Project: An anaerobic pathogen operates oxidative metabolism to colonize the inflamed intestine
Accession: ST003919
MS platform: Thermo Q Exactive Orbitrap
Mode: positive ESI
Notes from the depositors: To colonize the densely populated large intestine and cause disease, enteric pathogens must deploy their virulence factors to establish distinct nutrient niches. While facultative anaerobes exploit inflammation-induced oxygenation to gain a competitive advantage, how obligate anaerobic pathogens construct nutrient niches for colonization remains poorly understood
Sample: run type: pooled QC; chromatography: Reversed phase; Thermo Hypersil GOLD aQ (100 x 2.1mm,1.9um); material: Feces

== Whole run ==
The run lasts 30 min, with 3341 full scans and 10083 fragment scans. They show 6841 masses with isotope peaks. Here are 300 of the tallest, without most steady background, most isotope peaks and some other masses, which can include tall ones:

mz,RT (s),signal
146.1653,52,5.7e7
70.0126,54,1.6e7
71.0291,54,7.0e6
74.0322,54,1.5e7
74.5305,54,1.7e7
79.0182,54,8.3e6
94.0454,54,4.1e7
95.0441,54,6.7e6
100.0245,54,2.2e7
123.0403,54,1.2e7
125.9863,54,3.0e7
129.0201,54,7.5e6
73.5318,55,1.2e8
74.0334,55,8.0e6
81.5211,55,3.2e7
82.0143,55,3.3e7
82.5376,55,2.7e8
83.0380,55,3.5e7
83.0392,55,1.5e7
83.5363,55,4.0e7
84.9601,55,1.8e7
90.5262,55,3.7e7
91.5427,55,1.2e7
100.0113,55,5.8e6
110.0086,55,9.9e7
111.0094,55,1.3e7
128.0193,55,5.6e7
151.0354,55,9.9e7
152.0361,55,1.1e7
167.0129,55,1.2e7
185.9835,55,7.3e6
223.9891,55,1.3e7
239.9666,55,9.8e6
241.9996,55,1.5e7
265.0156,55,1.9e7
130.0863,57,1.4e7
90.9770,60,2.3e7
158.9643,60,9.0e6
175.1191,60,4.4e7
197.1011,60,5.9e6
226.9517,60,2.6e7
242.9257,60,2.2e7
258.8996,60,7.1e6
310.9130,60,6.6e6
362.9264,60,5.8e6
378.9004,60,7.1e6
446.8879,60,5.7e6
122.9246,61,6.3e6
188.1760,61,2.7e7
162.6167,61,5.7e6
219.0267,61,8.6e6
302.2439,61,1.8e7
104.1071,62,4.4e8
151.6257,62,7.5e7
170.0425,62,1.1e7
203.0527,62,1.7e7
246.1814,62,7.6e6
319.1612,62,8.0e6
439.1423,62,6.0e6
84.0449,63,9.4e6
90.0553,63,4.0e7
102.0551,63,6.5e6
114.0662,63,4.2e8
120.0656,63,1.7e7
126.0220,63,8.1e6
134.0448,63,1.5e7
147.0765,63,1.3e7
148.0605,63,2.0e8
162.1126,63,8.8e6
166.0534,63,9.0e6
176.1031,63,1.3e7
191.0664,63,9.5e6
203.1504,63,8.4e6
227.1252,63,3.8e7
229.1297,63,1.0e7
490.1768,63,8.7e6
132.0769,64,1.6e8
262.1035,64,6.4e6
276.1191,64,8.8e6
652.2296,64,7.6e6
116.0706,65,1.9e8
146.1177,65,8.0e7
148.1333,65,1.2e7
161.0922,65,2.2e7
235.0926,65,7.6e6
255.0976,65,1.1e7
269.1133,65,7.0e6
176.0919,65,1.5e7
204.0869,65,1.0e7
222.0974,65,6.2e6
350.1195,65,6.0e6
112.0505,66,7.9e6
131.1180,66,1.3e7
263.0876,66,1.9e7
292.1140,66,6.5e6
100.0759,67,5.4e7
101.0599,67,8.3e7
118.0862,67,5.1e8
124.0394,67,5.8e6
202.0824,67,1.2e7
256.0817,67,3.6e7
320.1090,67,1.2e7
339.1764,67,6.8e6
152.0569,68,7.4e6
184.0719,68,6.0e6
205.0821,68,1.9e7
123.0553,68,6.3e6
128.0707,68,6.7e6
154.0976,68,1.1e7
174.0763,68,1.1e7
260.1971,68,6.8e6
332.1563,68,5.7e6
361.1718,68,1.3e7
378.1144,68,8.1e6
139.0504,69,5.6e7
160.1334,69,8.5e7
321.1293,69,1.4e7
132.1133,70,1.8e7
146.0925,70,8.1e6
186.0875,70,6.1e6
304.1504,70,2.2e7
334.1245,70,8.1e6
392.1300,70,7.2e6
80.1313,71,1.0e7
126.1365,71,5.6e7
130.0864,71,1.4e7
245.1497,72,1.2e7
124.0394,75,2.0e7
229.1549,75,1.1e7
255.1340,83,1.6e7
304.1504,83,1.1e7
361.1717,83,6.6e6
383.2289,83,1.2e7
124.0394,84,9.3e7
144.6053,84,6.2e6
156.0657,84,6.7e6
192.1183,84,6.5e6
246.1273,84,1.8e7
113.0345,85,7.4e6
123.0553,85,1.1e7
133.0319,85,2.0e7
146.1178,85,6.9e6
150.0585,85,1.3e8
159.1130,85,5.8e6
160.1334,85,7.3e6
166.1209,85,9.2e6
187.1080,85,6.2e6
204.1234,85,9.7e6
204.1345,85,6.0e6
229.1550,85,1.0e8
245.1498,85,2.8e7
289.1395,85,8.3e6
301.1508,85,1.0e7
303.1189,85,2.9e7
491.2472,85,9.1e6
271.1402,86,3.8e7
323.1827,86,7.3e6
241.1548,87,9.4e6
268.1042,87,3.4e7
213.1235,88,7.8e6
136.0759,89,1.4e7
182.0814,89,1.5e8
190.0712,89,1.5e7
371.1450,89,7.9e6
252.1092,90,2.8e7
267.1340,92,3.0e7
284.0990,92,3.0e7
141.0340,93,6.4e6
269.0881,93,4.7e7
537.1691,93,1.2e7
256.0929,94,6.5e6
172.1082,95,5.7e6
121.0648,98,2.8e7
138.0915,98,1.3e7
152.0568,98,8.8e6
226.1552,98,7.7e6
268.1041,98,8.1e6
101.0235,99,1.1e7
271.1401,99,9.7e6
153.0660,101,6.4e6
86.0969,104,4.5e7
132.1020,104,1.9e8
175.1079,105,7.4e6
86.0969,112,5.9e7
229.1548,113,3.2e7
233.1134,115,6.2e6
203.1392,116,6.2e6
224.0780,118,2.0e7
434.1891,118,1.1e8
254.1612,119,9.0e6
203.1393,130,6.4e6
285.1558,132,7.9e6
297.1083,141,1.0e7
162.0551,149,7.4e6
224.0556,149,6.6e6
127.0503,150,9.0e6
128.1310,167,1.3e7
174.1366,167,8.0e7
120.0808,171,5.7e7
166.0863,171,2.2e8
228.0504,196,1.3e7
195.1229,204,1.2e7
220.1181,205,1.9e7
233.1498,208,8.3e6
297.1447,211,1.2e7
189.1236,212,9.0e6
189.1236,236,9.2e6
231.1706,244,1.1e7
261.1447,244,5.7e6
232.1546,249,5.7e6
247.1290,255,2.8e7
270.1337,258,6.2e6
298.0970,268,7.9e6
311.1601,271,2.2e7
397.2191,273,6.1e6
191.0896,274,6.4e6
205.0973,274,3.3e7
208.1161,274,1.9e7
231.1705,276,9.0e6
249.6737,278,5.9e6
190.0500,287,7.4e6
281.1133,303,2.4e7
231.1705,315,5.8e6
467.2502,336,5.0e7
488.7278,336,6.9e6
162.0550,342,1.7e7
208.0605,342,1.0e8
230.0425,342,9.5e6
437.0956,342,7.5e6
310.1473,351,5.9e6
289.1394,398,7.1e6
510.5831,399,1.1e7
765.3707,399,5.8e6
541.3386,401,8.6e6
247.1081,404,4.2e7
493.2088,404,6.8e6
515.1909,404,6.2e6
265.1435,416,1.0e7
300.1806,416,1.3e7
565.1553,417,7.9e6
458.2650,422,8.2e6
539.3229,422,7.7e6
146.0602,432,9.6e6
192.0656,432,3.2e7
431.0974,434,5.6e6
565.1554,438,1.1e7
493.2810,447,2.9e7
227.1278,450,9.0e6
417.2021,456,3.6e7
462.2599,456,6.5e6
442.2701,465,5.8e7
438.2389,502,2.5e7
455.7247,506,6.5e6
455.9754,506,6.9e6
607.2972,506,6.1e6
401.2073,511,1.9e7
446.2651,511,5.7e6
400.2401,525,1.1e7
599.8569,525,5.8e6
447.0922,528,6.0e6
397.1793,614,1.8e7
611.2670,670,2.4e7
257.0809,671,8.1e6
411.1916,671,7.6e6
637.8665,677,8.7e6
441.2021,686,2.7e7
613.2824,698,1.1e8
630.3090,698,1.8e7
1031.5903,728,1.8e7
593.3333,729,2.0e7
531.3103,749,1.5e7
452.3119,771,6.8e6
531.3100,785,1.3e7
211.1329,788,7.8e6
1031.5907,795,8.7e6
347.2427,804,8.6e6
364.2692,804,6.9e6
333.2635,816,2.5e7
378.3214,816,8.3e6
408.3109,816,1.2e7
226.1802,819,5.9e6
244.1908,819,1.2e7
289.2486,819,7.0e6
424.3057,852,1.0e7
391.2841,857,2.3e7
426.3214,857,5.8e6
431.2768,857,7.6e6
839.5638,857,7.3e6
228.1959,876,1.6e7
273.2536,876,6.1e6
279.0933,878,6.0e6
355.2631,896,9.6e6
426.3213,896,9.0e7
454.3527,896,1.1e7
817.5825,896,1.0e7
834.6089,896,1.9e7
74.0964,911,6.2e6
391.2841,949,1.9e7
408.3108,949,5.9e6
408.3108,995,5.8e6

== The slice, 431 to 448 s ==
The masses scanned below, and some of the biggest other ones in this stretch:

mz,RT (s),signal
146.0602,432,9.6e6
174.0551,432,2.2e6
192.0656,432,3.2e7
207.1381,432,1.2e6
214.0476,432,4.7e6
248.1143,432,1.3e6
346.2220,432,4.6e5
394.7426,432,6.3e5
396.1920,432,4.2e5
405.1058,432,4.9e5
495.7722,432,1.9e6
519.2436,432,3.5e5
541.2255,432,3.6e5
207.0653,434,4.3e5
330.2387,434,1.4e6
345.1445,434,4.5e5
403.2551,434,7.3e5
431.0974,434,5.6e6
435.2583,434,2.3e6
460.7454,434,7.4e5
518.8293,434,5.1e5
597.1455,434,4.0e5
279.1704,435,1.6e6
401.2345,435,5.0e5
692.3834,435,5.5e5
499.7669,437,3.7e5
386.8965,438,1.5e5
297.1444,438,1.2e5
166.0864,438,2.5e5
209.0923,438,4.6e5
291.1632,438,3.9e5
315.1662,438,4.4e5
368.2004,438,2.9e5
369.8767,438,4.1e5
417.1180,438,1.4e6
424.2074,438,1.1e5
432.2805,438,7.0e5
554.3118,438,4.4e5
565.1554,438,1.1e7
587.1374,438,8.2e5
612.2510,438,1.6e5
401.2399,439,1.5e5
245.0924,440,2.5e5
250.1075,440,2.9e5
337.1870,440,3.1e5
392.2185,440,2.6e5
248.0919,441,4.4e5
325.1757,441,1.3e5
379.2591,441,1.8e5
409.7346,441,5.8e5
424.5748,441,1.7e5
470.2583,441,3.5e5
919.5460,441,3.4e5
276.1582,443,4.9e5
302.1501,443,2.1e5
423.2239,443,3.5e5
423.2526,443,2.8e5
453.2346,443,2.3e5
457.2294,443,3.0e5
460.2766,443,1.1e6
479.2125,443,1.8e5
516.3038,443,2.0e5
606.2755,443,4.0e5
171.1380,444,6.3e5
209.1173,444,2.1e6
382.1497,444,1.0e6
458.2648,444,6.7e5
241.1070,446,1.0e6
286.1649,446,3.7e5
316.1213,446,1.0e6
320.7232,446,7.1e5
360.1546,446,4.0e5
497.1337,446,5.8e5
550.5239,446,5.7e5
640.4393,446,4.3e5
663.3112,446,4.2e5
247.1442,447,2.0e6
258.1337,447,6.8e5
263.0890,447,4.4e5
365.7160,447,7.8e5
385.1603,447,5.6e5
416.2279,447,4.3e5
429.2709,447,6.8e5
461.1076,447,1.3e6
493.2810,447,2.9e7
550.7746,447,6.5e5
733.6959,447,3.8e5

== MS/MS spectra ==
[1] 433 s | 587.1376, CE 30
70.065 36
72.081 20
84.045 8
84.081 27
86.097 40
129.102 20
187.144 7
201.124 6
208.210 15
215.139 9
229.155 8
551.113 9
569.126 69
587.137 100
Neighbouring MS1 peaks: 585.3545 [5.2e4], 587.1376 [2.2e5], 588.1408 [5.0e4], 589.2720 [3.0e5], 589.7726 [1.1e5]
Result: Mass differences fit H2O to 569.126. By mass alone: 129.102 C6H13N2O+, 86.097 C5H12N+, 84.081 C5H10N+, 84.045 C4H6NO+, 72.081 C4H10N+, 70.065 C4H8N+. No confident formula. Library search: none.

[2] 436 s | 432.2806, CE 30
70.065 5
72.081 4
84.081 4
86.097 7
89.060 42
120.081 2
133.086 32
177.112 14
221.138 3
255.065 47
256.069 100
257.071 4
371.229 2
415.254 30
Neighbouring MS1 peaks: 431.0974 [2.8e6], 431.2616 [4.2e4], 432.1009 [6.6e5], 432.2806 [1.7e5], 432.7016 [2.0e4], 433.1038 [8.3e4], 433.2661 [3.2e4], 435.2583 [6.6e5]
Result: Ion formula C18H42NO10+; adduct and structure open. Much of the strong signal is not assigned to this ion. The spectrum may be mixed.

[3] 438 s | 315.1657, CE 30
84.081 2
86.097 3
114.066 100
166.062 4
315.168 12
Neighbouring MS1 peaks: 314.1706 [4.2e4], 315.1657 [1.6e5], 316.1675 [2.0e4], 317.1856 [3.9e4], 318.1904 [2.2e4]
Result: C13H23N4O5+; most likely C13H22N4O5 as [M+H]+. No structure assigned. Confidence 0.86.
Assigned peaks: 315.168 precursor | 114.066 C4H8N3O+

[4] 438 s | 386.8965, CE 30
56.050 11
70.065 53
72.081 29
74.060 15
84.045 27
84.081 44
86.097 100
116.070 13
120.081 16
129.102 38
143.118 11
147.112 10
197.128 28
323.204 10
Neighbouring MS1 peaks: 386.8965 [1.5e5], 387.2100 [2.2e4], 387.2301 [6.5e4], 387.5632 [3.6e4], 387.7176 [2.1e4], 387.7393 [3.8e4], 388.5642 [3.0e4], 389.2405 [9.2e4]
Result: By mass alone: 143.118 C7H15N2O+, 129.102 C6H13N2O+, 120.081 C8H10N+, 116.070 C5H10NO2+, 86.097 C5H12N+, 84.081 C5H10N+, 84.045 C4H6NO+, 74.060 C3H8NO+, 72.081 C4H10N+, 70.065 C4H8N+, 56.050 C3H6N+. No confident formula. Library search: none.

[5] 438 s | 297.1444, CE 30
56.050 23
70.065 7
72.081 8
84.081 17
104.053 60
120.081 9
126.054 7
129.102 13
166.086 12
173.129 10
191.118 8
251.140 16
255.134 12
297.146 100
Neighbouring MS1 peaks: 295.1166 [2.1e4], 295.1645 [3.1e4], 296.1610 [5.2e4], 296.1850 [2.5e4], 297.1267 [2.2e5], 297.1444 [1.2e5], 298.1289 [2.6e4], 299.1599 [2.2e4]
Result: Ion formula probably C14H21N2O5+. This spectrum alone may not be enough to confirm it. Confidence 0.84. The spectrum may be mixed.
Structure candidates for C14H20N2O5 [M+H]+, most likely first: CC(=O)NC(CCCCn1cc(O)c(=O)cc1C)C(=O)O (in silico), p=0.08 | CC(=O)NC(CCCCn1ccc(=O)c(O)c1C)C(=O)O (in silico), p=0.03 | CC(=O)NC(CCCCNCC(=O)c1ccco1)C(=O)O (in silico), p=0.03 | something else, p=0.86
Assigned peaks: 297.146 precursor | 255.134 C12H19N2O4+ | 251.140 C13H19N2O3+ | 191.118 C11H15N2O+ | 173.129 C8H17N2O2+ | 166.086 C9H12NO2+ | 129.102 C6H13N2O+ | 126.054 C6H8NO2+ | 120.081 C8H10N+ | 84.081 C5H10N+ | 72.081 C4H10N+ | 70.065 C4H8N+ | 56.050 C3H6N+

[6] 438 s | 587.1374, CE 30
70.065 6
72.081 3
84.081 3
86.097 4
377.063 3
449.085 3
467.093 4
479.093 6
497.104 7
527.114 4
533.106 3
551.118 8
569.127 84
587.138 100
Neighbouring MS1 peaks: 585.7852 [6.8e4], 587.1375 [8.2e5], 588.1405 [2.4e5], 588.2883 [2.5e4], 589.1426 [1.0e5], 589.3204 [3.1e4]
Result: C26H28NaO14+; most likely C26H28O14 as [M+Na]+. No structure assigned. Confidence 0.97.
Structure candidates for C26H28O14 [M+Na]+, most likely first: Isoschaftoside, O=c1cc(-c2ccc(O)cc2)oc2c(C3OC(CO)C(O)C(O)C3O)c(O)c(C3OCC(O)C(O)C3O)c(O)c12, p=0.07 | Schaftoside, O=c1cc(-c2ccc(O)cc2)oc2c(C3OCC(O)C(O)C3O)c(O)c(C3OC(CO)C(O)C(O)C3O)c(O)c12, p=0.06 | Apigenin 6-C-glucoside 8-C-arabinoside, O=c1cc(-c2ccc(O)cc2)oc2c(C3OC(CO)C(O)C3O)c(O)c(C3OC(CO)C(O)C(O)C3O)c(O)c12, p=0.04 | something else, p=0.83
Assigned peaks: 587.138 precursor | 569.127 C26H26NaO13+ | 497.104 C23H22NaO11+

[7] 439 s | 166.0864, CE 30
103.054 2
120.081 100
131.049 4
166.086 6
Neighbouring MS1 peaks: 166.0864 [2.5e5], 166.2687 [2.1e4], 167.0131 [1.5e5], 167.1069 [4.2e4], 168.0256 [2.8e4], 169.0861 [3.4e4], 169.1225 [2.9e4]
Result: Ion formula C9H12NO2+; adduct and structure open. Confidence 1.00. Class: Carboxylic acids and derivatives. May be an in-source fragment.
Assigned peaks: 166.086 precursor | 120.081 C8H10N+

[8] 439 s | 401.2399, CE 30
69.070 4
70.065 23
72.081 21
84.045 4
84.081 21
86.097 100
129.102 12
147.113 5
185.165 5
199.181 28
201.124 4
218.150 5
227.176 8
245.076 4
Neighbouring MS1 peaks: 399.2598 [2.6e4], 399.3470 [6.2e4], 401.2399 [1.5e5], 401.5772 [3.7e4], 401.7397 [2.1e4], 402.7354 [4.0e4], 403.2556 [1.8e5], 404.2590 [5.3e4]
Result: By mass alone: 147.113 C6H15N2O2+, 129.102 C6H13N2O+, 86.097 C5H12N+, 84.081 C5H10N+, 72.081 C4H10N+, 70.065 C4H8N+. Candidate ion formulas, none certain: C18H33N4O6+, score 0.46. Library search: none.

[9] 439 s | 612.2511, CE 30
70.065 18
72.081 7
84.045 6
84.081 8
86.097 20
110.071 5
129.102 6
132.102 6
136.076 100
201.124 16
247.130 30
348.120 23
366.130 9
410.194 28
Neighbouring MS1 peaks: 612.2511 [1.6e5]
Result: By mass alone: 136.076 C8H10NO+, 132.102 C6H14NO2+, 129.102 C6H13N2O+, 110.071 C5H8N3+, 84.081 C5H10N+, 84.045 C4H6NO+, 72.081 C4H10N+, 70.065 C4H8N+. No confident formula. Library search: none.

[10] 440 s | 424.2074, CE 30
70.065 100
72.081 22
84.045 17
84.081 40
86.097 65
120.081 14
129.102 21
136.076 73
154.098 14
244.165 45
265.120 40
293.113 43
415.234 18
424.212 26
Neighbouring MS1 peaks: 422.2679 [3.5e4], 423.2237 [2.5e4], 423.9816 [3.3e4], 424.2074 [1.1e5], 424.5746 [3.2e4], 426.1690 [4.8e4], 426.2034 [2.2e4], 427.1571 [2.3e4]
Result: Tentatively Tyr-Ile-Glu, CCC(C)C(NC(=O)C(N)Cc1ccc(O)cc1)C(=O)NC(CCC(=O)O)C(=O)O or a related isomer (C20H29N3O7, [M+H]+). A better scan would help confirm this. Confidence 0.51.
Assigned peaks: 424.212 precursor | 293.113 C14H17N2O5+ | 265.120 C13H17N2O4+ | 244.165 C11H22N3O3+ | 154.098 C7H12N3O+ | 136.076 C8H10NO+ | 129.102 C6H13N2O+ | 120.081 C8H10N+ | 86.097 C5H12N+ | 84.081 C5H10N+ | 84.045 C4H6NO+ | 72.081 C4H10N+ | 70.065 C4H8N+

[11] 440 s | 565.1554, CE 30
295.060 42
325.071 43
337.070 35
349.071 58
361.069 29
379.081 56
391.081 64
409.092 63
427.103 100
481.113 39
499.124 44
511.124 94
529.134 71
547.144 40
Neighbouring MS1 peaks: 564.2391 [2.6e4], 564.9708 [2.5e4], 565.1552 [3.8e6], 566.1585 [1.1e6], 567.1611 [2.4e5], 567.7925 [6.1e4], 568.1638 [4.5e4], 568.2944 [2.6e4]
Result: Comes out with scan 6, and the two masses fit one molecule, C26H28O14, as [M+Na]+ there and [M+H]+ here. Putatively Isoschaftoside (C26H28O14, [M+H]+): O=c1cc(-c2ccc(O)cc2)oc2c(C3OC(CO)C(O)C(O)C3O)c(O)c(C3OCC(O)C(O)C3O)c(O)c12 The isomer Schaftoside (O=c1cc(-c2ccc(O)cc2)oc2c(C3OCC(O)C(O)C3O)c(O)c(C3OC(CO)C(O)C(O)C3O)c(O)c12) fits about as well.
Assigned peaks: 547.144 C26H27O13+ | 529.134 C26H25O12+ | 511.124 C26H23O11+ | 499.124 C25H23O11+ | 481.113 C25H21O10+ | 427.103 C22H19O9+ | 337.070 C19H13O6+ | 325.071 C18H13O6+ | 295.060 C17H11O5+

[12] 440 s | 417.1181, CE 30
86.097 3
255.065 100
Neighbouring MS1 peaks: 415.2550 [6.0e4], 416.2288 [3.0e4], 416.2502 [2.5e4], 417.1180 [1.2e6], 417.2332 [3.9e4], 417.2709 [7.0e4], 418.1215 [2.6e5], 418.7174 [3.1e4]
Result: Ion formula C21H21O9+; adduct and structure open. Confidence 1.00.
Structure candidates for C21H20O9 [M+H]+, most likely first: Daidzin, O=c1c(-c2ccc(O)cc2)coc2cc(OC3OC(CO)C(O)C(O)C3O)ccc12, p=0.16 | something else, p=0.84
Assigned peaks: 255.065 C15H11O4+

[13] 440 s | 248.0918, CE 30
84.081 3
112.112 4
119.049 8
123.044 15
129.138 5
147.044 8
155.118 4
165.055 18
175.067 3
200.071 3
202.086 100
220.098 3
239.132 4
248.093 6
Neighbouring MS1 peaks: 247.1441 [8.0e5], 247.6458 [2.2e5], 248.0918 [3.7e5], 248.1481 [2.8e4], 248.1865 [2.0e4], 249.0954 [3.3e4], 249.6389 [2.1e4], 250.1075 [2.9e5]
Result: Ion formula C13H14NO4+; adduct and structure open. Confidence 0.95. Class: Carboxylic acids and derivatives.
Assigned peaks: 248.093 precursor | 202.086 C12H12NO2+ | 165.055 C9H9O3+ | 147.044 C9H7O2+ | 123.044 C7H7O2+ | 119.049 C8H7O+

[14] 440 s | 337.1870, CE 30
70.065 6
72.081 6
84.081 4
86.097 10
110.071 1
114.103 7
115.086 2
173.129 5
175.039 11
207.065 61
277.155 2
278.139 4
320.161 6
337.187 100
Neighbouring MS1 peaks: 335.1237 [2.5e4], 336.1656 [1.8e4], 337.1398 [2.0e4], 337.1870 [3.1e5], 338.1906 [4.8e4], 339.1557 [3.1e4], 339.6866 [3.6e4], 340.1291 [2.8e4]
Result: Likely Sinapoylagmatine, COc1cc(C=CC(=O)NCCCCN=C(N)N)cc(OC)c1O or a close isomer (C16H24N4O4, [M+H]+). Confidence 0.77. Class: Cinnamic acids and derivatives.
Structure candidates for C16H24N4O4 [M+H]+, most likely first: Sinapoylagmatine, COc1cc(C=CC(=O)NCCCCN=C(N)N)cc(OC)c1O, p=0.19 | something else, p=0.81
Assigned peaks: 337.187 precursor | 320.161 C16H22N3O4+ | 278.139 C15H20NO4+ | 207.065 C11H11O4+ | 175.039 C10H7O3+ | 173.129 C8H17N2O2+ | 114.103 C5H12N3+ | 86.097 C5H12N+ | 84.081 C5H10N+ | 72.081 C4H10N+ | 70.065 C4H8N+

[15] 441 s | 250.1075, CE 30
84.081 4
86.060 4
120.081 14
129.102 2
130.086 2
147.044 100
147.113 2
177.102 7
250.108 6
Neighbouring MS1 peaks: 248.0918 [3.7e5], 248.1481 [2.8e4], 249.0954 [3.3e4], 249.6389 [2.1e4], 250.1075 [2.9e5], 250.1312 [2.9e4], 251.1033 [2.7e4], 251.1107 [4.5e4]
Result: C13H16NO4+; most likely C13H15NO4 as [M+H]+. No structure assigned. Confidence 0.80.
Structure candidates for C13H15NO4 [M+H]+, most likely first: 4-[[(E)-3-(4-hydroxyphenyl)prop-2-enoyl]amino]butanoic acid, O=C(O)CCCNC(=O)C=Cc1ccc(O)cc1 (in silico), p=0.15 | something else, p=0.85
Assigned peaks: 250.108 precursor | 147.044 C9H7O2+ | 120.081 C8H10N+ | 86.060 C4H8NO+

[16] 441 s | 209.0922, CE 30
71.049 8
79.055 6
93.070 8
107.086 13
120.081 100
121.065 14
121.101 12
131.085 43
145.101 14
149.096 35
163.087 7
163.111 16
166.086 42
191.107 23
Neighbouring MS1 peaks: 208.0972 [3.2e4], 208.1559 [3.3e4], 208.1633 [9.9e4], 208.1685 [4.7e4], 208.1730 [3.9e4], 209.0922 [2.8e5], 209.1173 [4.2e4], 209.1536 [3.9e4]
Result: [M+H]+ of C10H12N2O3; best candidate, uncertain: N-carbamoylphenylalanine, NC(=O)NC(Cc1ccccc1)C(=O)O. Confidence 0.66.
Structure candidates for C10H12N2O3 [M+H]+, most likely first: N-carbamoylphenylalanine, NC(=O)NC(Cc1ccccc1)C(=O)O, p=0.66 | something else, p=0.34
Assigned peaks: 166.086 C9H12NO2+ | 163.087 C9H11N2O+ | 121.101 C9H13+ | 121.065 C8H9O+ | 120.081 C8H10N+ | 107.086 C8H11+ | 93.070 C7H9+ | 79.055 C6H7+ | 71.049 C4H7O+

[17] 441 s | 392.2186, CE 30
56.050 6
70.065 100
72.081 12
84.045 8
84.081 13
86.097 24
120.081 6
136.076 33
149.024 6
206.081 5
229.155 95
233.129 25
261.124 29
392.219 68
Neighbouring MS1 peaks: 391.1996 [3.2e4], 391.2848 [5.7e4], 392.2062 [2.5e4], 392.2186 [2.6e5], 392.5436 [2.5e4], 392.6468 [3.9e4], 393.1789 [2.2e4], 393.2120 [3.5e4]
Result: Tentatively Tyr-Pro-Ile, CCC(C)C(NC(=O)C1CCCN1C(=O)C(N)Cc1ccc(O)cc1)C(=O)O or a related isomer (C20H29N3O5, [M+H]+). Confidence 0.52.
Structure candidates for C20H29N3O5 [M+H]+, most likely first: Tyr-Pro-Ile, CCC(C)C(NC(=O)C1CCCN1C(=O)C(N)Cc1ccc(O)cc1)C(=O)O, p=0.18 | Tyr-Pro-Leu, CC(C)CC(NC(=O)C1CCCN1C(=O)C(N)Cc1ccc(O)cc1)C(=O)O, p=0.18 | something else, p=0.64
Assigned peaks: 392.219 precursor | 261.124 C14H17N2O3+ | 233.129 C13H17N2O2+ | 229.155 C11H21N2O3+ | 206.081 C11H12NO3+ | 149.024 C8H5O3+ | 136.076 C8H10NO+ | 120.081 C8H10N+ | 86.097 C5H12N+ | 84.081 C5H10N+ | 84.045 C4H6NO+ | 72.081 C4H10N+ | 70.065 C4H8N+ | 56.050 C3H6N+

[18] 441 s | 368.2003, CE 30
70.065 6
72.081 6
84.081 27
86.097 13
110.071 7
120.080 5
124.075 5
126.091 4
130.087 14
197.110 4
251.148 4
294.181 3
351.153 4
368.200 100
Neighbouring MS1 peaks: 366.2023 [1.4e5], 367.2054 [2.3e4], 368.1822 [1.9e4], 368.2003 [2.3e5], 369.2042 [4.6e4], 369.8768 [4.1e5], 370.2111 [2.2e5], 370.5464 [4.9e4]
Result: Ion formula probably C18H28N3O5+. The selected precursor is its M+2 isotope peak. Confidence 0.68.

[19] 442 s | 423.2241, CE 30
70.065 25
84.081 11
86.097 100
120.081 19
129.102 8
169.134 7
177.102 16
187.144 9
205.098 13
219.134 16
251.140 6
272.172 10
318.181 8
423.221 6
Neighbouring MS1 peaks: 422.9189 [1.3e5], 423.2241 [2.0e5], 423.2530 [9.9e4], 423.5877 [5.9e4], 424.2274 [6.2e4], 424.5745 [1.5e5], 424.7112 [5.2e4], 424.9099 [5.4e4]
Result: C20H31N4O6+; most likely C20H30N4O6 as [M+H]+. No structure assigned. Confidence 0.86. The spectrum may be mixed.
Assigned peaks: 423.221 precursor | 318.181 C17H24N3O3+ | 251.140 C13H19N2O3+ | 219.134 C9H19N2O4+ | 205.098 C11H13N2O2+ | 187.144 C9H19N2O2+ | 177.102 C10H13N2O+ | 169.134 C9H17N2O+ | 129.102 C6H13N2O+ | 120.081 C8H10N+ | 86.097 C5H12N+ | 84.081 C5H10N+ | 70.065 C4H8N+

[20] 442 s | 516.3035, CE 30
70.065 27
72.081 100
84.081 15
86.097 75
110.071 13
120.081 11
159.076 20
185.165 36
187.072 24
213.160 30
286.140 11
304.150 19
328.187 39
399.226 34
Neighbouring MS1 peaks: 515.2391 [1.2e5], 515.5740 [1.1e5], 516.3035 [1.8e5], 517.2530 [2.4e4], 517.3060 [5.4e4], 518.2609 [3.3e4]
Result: C23H42N5O8+; most likely C23H41N5O8 as [M+H]+. No structure assigned. Confidence 0.99.
Assigned peaks: 328.187 C15H26N3O5+ | 304.150 C12H22N3O6+ | 286.140 C12H20N3O5+ | 213.160 C11H21N2O2+ | 187.072 C7H11N2O4+ | 185.165 C10H21N2O+ | 159.076 C6H11N2O3+ | 120.081 C8H10N+ | 110.071 C5H8N3+ | 86.097 C5H12N+ | 84.081 C5H10N+ | 72.081 C4H10N+ | 70.065 C4H8N+

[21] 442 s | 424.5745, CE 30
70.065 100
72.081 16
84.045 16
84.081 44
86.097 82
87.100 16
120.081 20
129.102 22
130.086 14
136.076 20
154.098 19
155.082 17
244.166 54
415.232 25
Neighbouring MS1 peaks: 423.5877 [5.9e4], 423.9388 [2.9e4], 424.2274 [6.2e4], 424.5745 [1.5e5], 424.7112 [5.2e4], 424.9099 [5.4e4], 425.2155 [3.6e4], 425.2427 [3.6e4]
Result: By mass alone: 155.082 C7H11N2O2+, 154.098 C7H12N3O+, 136.076 C8H10NO+, 130.086 C6H12NO2+, 129.102 C6H13N2O+, 120.081 C8H10N+, 86.097 C5H12N+, 84.081 C5H10N+, 84.045 C4H6NO+, 72.081 C4H10N+, 70.065 C4H8N+. No confident formula. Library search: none. The spectrum may be mixed.

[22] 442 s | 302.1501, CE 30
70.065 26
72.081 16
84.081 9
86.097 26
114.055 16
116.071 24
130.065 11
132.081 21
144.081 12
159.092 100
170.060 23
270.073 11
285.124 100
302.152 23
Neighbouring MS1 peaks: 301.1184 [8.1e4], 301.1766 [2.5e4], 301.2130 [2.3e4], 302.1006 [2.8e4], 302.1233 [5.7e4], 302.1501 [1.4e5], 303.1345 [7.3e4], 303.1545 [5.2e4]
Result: Tentative: trp-pro (C16H19N3O3, [M+H]+), NC(Cc1c[nH]c2ccccc12)C(=O)N1CCCC1C(=O)O, or a close isomer. Belongs to Organic acids and derivatives > Carboxylic acids and derivatives.
Assigned peaks: 302.152 precursor | 285.124 C16H17N2O3+ | 170.060 C11H8NO+ | 159.092 C10H11N2+ | 144.081 C10H10N+ | 132.081 C9H10N+

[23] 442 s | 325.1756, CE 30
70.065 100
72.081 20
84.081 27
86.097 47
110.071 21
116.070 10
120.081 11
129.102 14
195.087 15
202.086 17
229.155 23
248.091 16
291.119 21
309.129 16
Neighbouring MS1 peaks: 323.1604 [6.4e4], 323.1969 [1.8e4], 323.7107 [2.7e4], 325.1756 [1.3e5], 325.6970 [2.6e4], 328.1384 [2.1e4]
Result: By mass alone: 129.102 C6H13N2O+, 120.081 C8H10N+, 110.071 C5H8N3+, 86.097 C5H12N+, 84.081 C5H10N+, 72.081 C4H10N+, 70.065 C4H8N+. Candidate ion formulas, none certain: C16H25N2O5+, score 0.29. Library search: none.

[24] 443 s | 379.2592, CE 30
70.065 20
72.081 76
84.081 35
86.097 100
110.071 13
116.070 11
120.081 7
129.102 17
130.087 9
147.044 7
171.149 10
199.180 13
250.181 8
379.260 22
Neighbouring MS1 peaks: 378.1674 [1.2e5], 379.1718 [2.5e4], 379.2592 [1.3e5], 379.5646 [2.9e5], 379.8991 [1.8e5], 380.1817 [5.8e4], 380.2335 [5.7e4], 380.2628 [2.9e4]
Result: Ion formula probably C21H35N2O4+. Confidence 0.78. The spectrum may be mixed.
Assigned peaks: 379.260 precursor | 250.181 C15H24NO2+ | 199.180 C11H23N2O+ | 171.149 C9H19N2O+ | 147.044 C9H7O2+ | 130.087 C6H12NO2+ | 129.102 C6H13N2O+ | 120.081 C8H10N+ | 116.070 C5H10NO2+ | 86.097 C5H12N+ | 84.081 C5H10N+ | 72.081 C4H10N+ | 70.065 C4H8N+

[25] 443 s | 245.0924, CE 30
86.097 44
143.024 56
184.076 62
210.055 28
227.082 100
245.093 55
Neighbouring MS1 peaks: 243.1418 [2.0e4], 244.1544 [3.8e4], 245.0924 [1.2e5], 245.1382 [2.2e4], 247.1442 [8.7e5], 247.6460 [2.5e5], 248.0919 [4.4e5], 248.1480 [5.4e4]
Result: Precursor ion composition C13H13N2O3+; no structure assigned.
Assigned peaks: 245.093 precursor | 227.082 C13H11N2O2+ | 210.055 C13H8NO2+ | 184.076 C12H10NO+

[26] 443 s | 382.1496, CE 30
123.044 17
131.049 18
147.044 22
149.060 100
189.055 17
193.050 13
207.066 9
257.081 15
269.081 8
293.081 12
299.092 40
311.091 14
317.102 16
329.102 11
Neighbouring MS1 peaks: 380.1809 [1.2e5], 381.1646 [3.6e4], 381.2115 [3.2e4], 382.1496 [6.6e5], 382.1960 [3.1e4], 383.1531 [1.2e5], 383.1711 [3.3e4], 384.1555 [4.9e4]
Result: Ion formula C18H24NO8+; adduct and structure open. Confidence 1.00.
Assigned peaks: 329.102 C18H17O6+ | 317.102 C17H17O6+ | 311.091 C18H15O5+ | 299.092 C17H15O5+ | 293.081 C18H13O4+ | 269.081 C16H13O4+ | 257.081 C15H13O4+ | 207.066 C11H11O4+ | 193.050 C10H9O4+ | 189.055 C11H9O3+ | 149.060 C9H9O2+ | 147.044 C9H7O2+ | 131.049 C9H7O+ | 123.044 C7H7O2+

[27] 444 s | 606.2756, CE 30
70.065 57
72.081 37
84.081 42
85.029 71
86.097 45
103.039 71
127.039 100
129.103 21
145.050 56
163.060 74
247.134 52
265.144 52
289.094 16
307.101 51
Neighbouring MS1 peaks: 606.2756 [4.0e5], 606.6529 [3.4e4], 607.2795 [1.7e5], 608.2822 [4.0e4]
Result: Ion formula C27H44NO14+; adduct and structure open. Confidence 0.99.
Assigned peaks: 289.094 C15H15NO5+• | 265.144 C15H21O4+ | 247.134 C15H19O3+ | 163.060 C6H11O5+ | 145.050 C6H9O4+ | 127.039 C6H7O3+ | 103.039 C4H7O3+ | 85.029 C4H5O2+

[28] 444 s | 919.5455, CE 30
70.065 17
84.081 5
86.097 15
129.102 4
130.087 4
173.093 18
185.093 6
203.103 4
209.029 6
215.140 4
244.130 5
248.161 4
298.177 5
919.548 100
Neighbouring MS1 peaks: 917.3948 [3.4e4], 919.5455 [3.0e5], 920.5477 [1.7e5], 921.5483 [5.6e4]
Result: C40H75N10O14+; most likely C20H37N5O7 as [2M+H]+. No structure assigned. This ion alone may not settle the call. Confidence 0.81.
Assigned peaks: 919.548 precursor | 248.161 C10H22N3O4+ | 203.103 C8H15N2O4+ | 185.093 C8H13N2O3+ | 173.093 C7H13N2O3+ | 130.087 C6H12NO2+ | 129.102 C6H13N2O+ | 86.097 C5H12N+ | 84.081 C5H10N+ | 70.065 C4H8N+

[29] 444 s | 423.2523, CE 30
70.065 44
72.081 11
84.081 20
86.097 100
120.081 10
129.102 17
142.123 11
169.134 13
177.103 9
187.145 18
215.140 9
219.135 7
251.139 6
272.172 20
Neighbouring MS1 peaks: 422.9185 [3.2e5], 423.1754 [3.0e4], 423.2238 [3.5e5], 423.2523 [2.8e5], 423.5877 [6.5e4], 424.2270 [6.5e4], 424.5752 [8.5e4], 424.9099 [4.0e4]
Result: By mass alone: 169.134 C9H17N2O+, 142.123 C8H16NO+, 129.102 C6H13N2O+, 120.081 C8H10N+, 86.097 C5H12N+, 84.081 C5H10N+, 72.081 C4H10N+, 70.065 C4H8N+. Candidate ion formulas, none certain: C19H39N2O6S+, score 0.08. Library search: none. The spectrum may be mixed.

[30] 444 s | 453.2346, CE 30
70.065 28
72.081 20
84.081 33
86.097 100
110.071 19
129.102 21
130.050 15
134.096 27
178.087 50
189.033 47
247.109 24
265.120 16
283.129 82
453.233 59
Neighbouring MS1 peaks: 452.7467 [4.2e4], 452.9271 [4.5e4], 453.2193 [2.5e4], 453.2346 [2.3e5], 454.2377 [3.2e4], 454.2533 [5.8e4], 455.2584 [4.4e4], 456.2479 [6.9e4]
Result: By mass alone: 134.096 C9H12N+, 130.050 C5H8NO3+, 129.102 C6H13N2O+, 110.071 C5H8N3+, 86.097 C5H12N+, 84.081 C5H10N+, 72.081 C4H10N+, 70.065 C4H8N+. Candidate ion formulas, none certain: C21H33N4O7+, score 0.35. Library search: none.

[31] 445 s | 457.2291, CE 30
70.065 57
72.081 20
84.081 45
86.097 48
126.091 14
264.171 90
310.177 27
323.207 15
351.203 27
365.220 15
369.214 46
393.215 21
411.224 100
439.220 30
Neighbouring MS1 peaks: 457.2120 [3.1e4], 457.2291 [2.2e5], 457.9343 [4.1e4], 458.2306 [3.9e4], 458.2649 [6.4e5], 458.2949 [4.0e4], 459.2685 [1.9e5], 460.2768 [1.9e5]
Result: C20H33N4O8+; most likely C20H32N4O8 as [M+H]+. No structure assigned. Confidence 0.71.
Structure candidates for C20H32N4O8 [M+H]+, most likely first: CC(=O)NC(CCCCN1CC(=O)N(CCCCC(NC(C)=O)C(=O)O)CC1=O)C(=O)O (in silico), p=0.12 | something else, p=0.88
Assigned peaks: 439.220 C20H31N4O7+ | 411.224 C19H31N4O6+ | 369.214 C17H29N4O5+ | 310.177 C15H24N3O4+ | 264.171 C14H22N3O2+ | 126.091 C7H12NO+ | 86.097 C5H12N+ | 84.081 C5H10N+ | 72.081 C4H10N+ | 70.065 C4H8N+

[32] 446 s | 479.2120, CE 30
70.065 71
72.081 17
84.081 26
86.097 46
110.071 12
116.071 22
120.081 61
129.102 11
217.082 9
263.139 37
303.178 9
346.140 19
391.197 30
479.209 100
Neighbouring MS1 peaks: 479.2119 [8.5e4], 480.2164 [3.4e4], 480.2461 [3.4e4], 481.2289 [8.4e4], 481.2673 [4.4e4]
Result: Elutes with scan 31, and the two masses fit one molecule, C20H32N4O8, as [M+H]+ there and [M+Na]+ here. So this ion is probably C20H32N4NaO8+.
Assigned peaks: 479.209 precursor | 391.197 C17H28N4NaO5+ | 346.140 C17H20N3O5+ | 303.178 C13H28NaO6+ | 263.139 C14H19N2O3+ | 217.082 C8H13N2O5+ | 129.102 C6H13N2O+ | 120.081 C8H10N+ | 116.071 C5H10NO2+ | 110.071 C5H8N3+ | 86.097 C5H12N+ | 84.081 C5H10N+ | 72.081 C4H10N+ | 70.065 C4H8N+

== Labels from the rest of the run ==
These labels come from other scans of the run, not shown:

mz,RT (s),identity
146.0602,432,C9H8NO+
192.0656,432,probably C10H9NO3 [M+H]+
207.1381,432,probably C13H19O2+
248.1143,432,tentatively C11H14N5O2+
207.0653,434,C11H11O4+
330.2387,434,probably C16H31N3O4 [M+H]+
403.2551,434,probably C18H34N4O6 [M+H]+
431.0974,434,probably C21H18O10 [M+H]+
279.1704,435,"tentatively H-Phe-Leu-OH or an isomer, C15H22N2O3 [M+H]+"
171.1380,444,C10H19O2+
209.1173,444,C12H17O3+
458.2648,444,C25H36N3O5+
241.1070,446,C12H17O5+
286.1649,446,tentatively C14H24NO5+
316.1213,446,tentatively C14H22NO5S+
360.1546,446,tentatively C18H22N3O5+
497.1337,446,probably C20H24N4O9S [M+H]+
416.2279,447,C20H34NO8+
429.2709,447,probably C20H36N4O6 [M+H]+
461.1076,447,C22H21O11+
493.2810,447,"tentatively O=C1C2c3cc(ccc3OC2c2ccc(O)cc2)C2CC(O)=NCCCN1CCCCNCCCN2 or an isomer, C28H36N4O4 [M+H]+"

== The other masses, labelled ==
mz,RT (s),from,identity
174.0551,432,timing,probably [M+H-H2O]+ of the molecule that gives 192.0656 (C10H9NO3)
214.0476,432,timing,probably [M+Na]+ of the molecule that gives 192.0656 (C10H9NO3)
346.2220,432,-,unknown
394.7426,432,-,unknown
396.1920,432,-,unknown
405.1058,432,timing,probably [2M+Na]+ of the molecule that gives 192.0656 (C10H9NO3)
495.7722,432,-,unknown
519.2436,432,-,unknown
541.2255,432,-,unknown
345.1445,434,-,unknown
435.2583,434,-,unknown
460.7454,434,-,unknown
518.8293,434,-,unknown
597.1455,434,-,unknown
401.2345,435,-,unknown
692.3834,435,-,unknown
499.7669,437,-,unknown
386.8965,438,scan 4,unknown
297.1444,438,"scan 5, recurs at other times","tentatively C14H21N2O5+ (the spectrum may be mixed) (perhaps background, or a peak's tail)"
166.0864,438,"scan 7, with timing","C9H12NO2+, probably an in-source fragment of the molecule that gives 209.0923 (tentatively N-carbamoylphenylalanine)"
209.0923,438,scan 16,"tentatively N-carbamoylphenylalanine, C10H12N2O3 [M+H]+"
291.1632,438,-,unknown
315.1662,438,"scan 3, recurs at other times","probably C13H22N4O5 [M+H]+ (perhaps background, or a peak's tail)"
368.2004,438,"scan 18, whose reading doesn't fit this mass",unknown
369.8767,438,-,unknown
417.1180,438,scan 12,C21H21O9+
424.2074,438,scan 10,"tentatively Tyr-Ile-Glu or an isomer, C20H29N3O7 [M+H]+"
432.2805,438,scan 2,probably C18H42NO10+ (the spectrum may be mixed)
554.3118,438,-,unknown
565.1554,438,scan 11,"putatively Isoschaftoside or an isomer, C26H28O14 [M+H]+"
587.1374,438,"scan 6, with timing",probably [M+Na]+ of the molecule that gives 565.1554 (putatively Isoschaftoside or an isomer)
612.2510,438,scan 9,unknown
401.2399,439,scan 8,unknown
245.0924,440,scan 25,C13H13N2O3+
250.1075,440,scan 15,probably C13H15NO4 [M+H]+
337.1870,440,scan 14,"likely Sinapoylagmatine or an isomer, C16H24N4O4 [M+H]+"
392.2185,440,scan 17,"tentatively Tyr-Pro-Ile or an isomer, C20H29N3O5 [M+H]+"
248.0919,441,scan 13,C13H14NO4+
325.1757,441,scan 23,unknown
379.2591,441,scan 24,tentatively C21H35N2O4+ (the spectrum may be mixed)
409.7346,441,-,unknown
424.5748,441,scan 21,unknown
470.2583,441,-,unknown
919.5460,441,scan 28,probably C20H37N5O7 [2M+H]+
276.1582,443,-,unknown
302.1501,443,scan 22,"tentatively trp-pro or an isomer, C16H19N3O3 [M+H]+"
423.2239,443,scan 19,probably C20H30N4O6 [M+H]+ (the spectrum may be mixed)
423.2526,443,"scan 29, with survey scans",probably an isotope peak of 422.9187
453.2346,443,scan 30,unknown
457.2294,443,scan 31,probably C20H32N4O8 [M+H]+
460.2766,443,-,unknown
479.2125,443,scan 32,tentatively C20H32N4NaO8+
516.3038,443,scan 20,probably C23H41N5O8 [M+H]+
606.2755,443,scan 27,C27H44NO14+
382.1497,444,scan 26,C18H24NO8+
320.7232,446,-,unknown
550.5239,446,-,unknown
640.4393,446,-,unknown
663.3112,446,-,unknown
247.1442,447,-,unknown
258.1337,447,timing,probably [M+NH4]+ of the molecule that gives 241.1070 (C12H16O5)
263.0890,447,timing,probably [M+Na]+ of the molecule that gives 241.1070 (C12H16O5)
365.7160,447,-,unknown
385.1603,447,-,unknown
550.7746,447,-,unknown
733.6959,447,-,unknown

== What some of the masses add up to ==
- At 432 s, 4 masses probably come from one molecule, C10H9NO3: 192.0656 [M+H]+, 214.0476 [M+Na]+, 174.0551 [M+H-H2O]+ and 405.1058 [2M+Na]+.
- At 438 s, 2 masses probably come from one molecule, putatively Isoschaftoside or an isomer (C26H28O14): 565.1554 [M+H]+ and 587.1374 [M+Na]+.
- At 438 s, 2 masses probably come from one molecule, tentatively N-carbamoylphenylalanine (C10H12N2O3): 209.0923 [M+H]+ and 166.0864 fragment.
- At 446 s, 3 masses probably come from one molecule, C12H16O5: 241.1070 [M+H]+, 263.0890 [M+Na]+ and 258.1337 [M+NH4]+.